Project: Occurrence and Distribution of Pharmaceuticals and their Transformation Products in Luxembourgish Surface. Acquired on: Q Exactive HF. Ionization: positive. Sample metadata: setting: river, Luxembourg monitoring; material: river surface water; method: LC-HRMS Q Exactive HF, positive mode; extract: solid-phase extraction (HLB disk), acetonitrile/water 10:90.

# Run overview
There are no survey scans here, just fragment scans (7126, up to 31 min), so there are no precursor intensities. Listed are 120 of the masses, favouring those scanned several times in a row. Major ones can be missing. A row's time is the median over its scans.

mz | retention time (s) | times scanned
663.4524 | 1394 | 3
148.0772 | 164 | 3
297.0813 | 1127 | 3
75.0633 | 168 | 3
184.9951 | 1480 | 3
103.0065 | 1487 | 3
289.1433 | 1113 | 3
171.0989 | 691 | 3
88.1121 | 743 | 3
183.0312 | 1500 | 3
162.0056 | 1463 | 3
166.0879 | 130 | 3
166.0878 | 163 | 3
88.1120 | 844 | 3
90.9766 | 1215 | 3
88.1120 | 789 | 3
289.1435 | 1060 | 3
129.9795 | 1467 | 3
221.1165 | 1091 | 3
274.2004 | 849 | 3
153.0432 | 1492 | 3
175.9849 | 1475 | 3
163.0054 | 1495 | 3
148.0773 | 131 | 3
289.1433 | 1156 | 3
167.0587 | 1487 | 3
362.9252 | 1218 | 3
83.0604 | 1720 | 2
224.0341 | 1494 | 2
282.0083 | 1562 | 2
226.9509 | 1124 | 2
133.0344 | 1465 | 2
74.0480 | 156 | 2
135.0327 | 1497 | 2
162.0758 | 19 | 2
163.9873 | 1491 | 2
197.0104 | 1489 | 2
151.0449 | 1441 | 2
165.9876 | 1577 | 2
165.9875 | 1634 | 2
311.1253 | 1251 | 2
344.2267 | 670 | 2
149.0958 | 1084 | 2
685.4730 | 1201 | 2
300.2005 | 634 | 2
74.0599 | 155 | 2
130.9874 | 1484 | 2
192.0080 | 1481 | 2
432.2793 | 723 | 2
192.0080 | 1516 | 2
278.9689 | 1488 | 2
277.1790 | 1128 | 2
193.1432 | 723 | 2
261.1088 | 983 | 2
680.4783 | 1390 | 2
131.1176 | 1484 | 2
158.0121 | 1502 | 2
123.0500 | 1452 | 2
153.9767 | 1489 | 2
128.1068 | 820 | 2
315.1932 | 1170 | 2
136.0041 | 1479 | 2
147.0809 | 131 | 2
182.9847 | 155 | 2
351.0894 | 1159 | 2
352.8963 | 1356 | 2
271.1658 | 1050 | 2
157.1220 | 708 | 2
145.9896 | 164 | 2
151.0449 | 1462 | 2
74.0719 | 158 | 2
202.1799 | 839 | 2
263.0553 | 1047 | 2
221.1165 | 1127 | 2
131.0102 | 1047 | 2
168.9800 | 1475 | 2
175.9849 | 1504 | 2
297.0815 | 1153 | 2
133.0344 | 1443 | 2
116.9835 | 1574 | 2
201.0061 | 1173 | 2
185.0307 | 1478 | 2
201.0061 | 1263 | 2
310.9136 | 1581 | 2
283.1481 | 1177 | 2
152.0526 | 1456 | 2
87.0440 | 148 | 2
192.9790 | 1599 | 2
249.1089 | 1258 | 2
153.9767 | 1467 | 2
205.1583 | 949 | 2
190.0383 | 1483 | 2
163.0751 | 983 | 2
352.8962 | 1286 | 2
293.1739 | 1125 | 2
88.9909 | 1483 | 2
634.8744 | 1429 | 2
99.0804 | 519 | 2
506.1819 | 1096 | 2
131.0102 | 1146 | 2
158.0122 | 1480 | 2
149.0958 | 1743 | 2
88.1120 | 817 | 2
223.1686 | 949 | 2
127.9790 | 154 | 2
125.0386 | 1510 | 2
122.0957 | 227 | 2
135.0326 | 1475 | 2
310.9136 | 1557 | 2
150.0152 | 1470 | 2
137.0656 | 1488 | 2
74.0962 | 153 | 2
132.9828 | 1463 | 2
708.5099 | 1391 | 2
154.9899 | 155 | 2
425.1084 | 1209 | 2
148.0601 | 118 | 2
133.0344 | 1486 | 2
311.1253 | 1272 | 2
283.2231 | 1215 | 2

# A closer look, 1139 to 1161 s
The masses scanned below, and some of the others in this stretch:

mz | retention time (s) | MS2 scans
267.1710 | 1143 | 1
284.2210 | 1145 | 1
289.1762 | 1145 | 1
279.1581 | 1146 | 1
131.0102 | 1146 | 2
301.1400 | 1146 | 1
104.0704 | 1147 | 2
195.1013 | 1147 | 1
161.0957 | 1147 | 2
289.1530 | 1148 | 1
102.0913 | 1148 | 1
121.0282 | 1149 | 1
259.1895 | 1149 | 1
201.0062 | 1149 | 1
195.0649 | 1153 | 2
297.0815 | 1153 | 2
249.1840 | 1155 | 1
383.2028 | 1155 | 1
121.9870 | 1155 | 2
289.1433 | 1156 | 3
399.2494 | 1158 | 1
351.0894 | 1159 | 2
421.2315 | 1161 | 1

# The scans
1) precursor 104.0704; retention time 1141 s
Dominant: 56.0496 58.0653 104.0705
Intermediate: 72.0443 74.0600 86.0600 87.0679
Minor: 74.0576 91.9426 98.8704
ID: Composition C4H10NO2+; not identified further.
Peak formulas, by exact mass: 104.0705 = precursor; 86.0600 = C4H8NO+; 74.0600 = C3H8NO+; 72.0443 = C3H6NO+; 58.0653 = C3H8N+; 56.0496 = C3H6N+

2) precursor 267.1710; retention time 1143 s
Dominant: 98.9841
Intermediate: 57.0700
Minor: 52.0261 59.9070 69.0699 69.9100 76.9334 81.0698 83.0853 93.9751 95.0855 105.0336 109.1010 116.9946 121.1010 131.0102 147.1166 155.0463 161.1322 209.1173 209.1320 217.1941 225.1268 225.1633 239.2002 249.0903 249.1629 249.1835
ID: [M+H]+ of C12H27O4P, probably Tributyl phosphate, CCCCOP(=O)(OCCCC)OCCCC.
Chance of each structure for C12H27O4P [M+H]+: 0.80 Tributyl phosphate, CCCCOP(=O)(OCCCC)OCCCC; 0.20 not listed
Peak formulas, by exact mass: 98.9841 = H4O4P+; 95.0855 = C7H11+; 57.0700 = C4H9+

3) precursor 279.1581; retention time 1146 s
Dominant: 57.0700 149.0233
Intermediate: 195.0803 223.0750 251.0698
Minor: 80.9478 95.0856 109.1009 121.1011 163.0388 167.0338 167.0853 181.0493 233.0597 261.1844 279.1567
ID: C16H23O4+; most likely C16H22O4 as [M+H]+. No structure assigned. Likely class: Benzene and substituted derivatives.
Peak formulas, by exact mass: 279.1567 = precursor; 195.0803 = C14H11O+; 149.0233 = C8H5O3+; 57.0700 = C4H9+

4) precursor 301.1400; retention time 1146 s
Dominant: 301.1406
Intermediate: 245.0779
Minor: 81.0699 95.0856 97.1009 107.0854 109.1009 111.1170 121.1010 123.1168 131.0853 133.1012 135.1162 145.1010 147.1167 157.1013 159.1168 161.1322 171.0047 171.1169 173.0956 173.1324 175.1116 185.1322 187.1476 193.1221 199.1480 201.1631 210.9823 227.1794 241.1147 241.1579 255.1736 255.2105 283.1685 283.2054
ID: Best ion formula, uncertain: C16H22NaO4+.
Chance of each structure for C16H22O4 [M+Na]+: 0.45 Dibutyl phthalate, CCCCOC(=O)c1ccccc1C(=O)OCCCC; 0.05 Di-tert-butyl phthalate, CC(C)(C)OC(=O)c1ccccc1C(=O)OC(C)(C)C; 0.05 Diisobutyl phthalate, CC(C)COC(=O)c1ccccc1C(=O)OCC(C)C; 0.03 Butyl isobutyl phthalate, CCCCOC(=O)c1ccccc1C(=O)OCC(C)C; 0.42 not listed
Peak formulas, by exact mass: 301.1406 = precursor; 245.0779 = C12H14NaO4+; 199.1480 = C15H19+; 193.1221 = C12H17O2+; 187.1476 = C14H19+; 185.1322 = C14H17+; 175.1116 = C12H15O+; 173.1324 = C13H17+; 173.0956 = C12H13O+; 171.1169 = C13H15+; 161.1322 = C12H17+; 159.1168 = C12H15+; 157.1013 = C12H13+; 147.1167 = C11H15+; 145.1010 = C11H13+; 135.1162 = C10H15+; 133.1012 = C10H13+; 131.0853 = C10H11+; 123.1168 = C9H15+; 121.1010 = C9H13+; 111.1170 = C8H15+; 109.1009 = C8H13+; 107.0854 = C8H11+; 97.1009 = C7H13+; 95.0856 = C7H11+; 81.0699 = C6H9+

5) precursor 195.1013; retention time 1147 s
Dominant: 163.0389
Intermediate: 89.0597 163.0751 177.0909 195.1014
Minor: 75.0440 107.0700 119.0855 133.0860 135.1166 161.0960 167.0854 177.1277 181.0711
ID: C11H15O3+; most likely C11H14O3 as [M+H]+. No structure assigned. Some main peaks are unassigned, so the spectrum may be mixed.

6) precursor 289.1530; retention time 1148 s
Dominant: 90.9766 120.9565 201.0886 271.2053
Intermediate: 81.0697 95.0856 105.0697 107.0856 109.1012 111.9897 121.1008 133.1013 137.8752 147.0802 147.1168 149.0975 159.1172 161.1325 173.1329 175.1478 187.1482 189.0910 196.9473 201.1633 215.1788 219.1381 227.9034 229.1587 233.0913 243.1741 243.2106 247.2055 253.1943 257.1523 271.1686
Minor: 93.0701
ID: Appears at about the same time as scan 2, and the two masses fit one molecule, C12H27O4P, as [M+H]+ there and [M+Na]+ here. From this scan alone: Mass differences fit C4H8 to 233.0913. By mass alone: 173.1329 C13H17+, 161.1325 C12H17+, 159.1172 C12H15+, 147.1168 C11H15+, 133.1013 C10H13+, 109.1012 C8H13+, 107.0856 C8H11+, 105.0697 C8H9+, 95.0856 C7H11+, 81.0697 C6H9+.

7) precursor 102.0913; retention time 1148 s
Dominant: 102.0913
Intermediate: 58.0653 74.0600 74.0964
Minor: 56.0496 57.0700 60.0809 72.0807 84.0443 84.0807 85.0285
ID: Composition C5H12NO+; not identified further.
Peak formulas, by exact mass: 102.0913 = precursor; 84.0807 = C5H10N+; 74.0964 = C4H12N+; 74.0600 = C3H8NO+; 72.0807 = C4H10N+; 60.0809 = C3H10N+; 58.0653 = C3H8N+; 57.0700 = C4H9+; 56.0496 = C3H6N+

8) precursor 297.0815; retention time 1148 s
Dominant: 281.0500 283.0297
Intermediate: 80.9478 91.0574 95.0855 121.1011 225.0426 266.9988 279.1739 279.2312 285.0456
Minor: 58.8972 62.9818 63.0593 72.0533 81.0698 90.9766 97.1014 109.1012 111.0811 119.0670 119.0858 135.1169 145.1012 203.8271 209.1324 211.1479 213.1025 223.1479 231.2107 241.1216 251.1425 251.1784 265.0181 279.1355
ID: By mass alone: 121.1011 C9H13+, 95.0855 C7H11+.

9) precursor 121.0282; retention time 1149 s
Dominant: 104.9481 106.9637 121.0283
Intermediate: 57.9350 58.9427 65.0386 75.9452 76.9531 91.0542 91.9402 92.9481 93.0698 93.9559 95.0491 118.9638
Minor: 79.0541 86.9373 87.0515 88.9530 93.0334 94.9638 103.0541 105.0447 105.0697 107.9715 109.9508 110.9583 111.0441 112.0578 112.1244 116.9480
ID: Best ion formula, uncertain: C7H5O2+. Some main peaks are unassigned, so the spectrum may be mixed.

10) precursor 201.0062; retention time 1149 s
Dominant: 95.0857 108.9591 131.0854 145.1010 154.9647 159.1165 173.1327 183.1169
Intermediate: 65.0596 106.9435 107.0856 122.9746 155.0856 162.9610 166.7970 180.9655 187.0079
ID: Mass differences fit C2H6O to 154.9647.

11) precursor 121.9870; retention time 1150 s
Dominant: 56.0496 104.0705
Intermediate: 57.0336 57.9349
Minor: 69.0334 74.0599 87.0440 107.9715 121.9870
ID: Reads as inorganic or metal-containing ion. This scan alone may not settle the call.

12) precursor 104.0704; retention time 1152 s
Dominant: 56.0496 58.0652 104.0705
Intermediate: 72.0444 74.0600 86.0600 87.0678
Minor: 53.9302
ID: Composition C4H10NO2+; not identified further.
Peak formulas, by exact mass: 104.0705 = precursor; 86.0600 = C4H8NO+; 74.0600 = C3H8NO+; 72.0444 = C3H6NO+; 58.0652 = C3H8N+; 56.0496 = C3H6N+

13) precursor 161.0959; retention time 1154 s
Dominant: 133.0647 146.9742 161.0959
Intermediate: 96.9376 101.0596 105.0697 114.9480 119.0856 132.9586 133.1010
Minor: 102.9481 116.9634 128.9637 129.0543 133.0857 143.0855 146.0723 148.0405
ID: Composition C11H13O+; not identified further.

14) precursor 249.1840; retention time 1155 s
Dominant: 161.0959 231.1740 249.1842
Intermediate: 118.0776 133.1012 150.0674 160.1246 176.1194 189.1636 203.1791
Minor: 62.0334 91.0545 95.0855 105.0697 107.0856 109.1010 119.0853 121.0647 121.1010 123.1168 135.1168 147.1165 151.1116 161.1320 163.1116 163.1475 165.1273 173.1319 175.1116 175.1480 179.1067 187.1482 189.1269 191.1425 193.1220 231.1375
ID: Composition C16H25O2+; not identified further.
Peak formulas, by exact mass: 249.1842 = precursor; 231.1740 = C16H23O+; 203.1791 = C15H23+; 193.1220 = C12H17O2+; 189.1636 = C14H21+; 175.1480 = C13H19+; 161.0959 = C11H13O+; 133.1012 = C10H13+; 119.0853 = C9H11+; 109.1010 = C8H13+

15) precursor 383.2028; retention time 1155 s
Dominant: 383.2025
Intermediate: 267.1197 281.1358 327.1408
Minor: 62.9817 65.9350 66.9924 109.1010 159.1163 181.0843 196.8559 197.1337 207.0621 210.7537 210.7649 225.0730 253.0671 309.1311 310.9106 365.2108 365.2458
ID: [M+Na]+ of C18H32O7, probably Tributyl citrate, CCCCOC(=O)CC(O)(CC(=O)OCCCC)C(=O)OCCCC.
Chance of each structure for C18H32O7 [M+Na]+: 0.86 Tributyl citrate, CCCCOC(=O)CC(O)(CC(=O)OCCCC)C(=O)OCCCC; 0.06 tris(2-methylpropyl) 2-hydroxypropane-1,2,3-tricarboxylate, CC(C)COC(=O)CC(O)(CC(=O)OCC(C)C)C(=O)OCC(C)C; 0.08 not listed
Peak formulas, by exact mass: 383.2025 = precursor; 327.1408 = C14H24NaO7+; 267.1197 = C12H20NaO5+; 253.0671 = C10H14NaO6+; 207.0621 = C9H12NaO4+; 109.1010 = C8H13+

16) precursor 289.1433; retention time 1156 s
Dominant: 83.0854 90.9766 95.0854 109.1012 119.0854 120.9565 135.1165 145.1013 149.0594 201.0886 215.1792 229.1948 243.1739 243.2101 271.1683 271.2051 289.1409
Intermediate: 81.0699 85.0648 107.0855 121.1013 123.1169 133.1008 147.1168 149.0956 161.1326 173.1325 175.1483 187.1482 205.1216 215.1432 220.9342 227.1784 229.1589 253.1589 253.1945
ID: Best ion formula, uncertain: C12H26NaO4S+.

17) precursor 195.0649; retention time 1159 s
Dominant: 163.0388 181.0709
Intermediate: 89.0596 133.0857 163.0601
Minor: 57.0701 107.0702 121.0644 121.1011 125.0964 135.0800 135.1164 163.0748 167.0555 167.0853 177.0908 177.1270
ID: C10H11O4+; most likely C10H10O4 as [M+H]+. No structure assigned. Likely class: Benzene and substituted derivatives.
Peak formulas, by exact mass: 163.0388 = C9H7O3+

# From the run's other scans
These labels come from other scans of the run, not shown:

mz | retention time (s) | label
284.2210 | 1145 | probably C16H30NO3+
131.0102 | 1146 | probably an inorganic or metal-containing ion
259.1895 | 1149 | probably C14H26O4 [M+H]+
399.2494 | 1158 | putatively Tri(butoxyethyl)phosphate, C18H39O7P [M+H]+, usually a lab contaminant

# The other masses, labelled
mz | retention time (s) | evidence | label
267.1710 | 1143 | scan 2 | likely Tributyl phosphate, C12H27O4P [M+H]+, usually a lab contaminant
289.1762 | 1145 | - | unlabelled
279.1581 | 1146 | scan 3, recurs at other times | probably C16H22O4 [M+H]+ (perhaps background, or a peak's tail)
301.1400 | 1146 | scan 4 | tentatively C16H22NaO4+
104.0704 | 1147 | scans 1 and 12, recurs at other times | C4H10NO2+ (perhaps background, or a peak's tail)
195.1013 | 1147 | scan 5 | probably C11H14O3 [M+H]+ (the spectrum may be mixed)
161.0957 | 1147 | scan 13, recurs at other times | probably C11H13O+ (perhaps background, or a peak's tail)
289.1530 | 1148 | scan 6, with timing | probably [M+Na]+ of the molecule that gives 267.1710 (likely Tributyl phosphate), usually a lab contaminant
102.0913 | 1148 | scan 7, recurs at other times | C5H12NO+ (perhaps background, or a peak's tail)
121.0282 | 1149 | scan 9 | tentatively C7H5O2+ (the spectrum may be mixed)
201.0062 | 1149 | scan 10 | unlabelled
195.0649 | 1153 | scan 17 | probably C10H10O4 [M+H]+
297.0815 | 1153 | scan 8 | unlabelled
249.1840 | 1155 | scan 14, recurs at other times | C16H25O2+ (perhaps background, or a peak's tail)
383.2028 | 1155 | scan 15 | likely Tributyl citrate, C18H32O7 [M+Na]+, usually a lab contaminant
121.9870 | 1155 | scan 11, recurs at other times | probably an inorganic or metal-containing ion (perhaps background, or a peak's tail)
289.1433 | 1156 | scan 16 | tentatively C12H26NaO4S+
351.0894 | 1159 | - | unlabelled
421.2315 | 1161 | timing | probably [M+Na]+ of the molecule that gives 399.2494 (putatively Tri(butoxyethyl)phosphate), usually a lab contaminant

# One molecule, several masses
- At 1143 s, 2 masses probably come from one molecule, likely Tributyl phosphate (C12H27O4P), usually a lab contaminant: 267.1710 [M+H]+ and 289.1530 [M+Na]+.
- At 1158 s, 2 masses probably come from one molecule, putatively Tri(butoxyethyl)phosphate (C18H39O7P), usually a lab contaminant: 399.2494 [M+H]+ and 421.2315 [M+Na]+.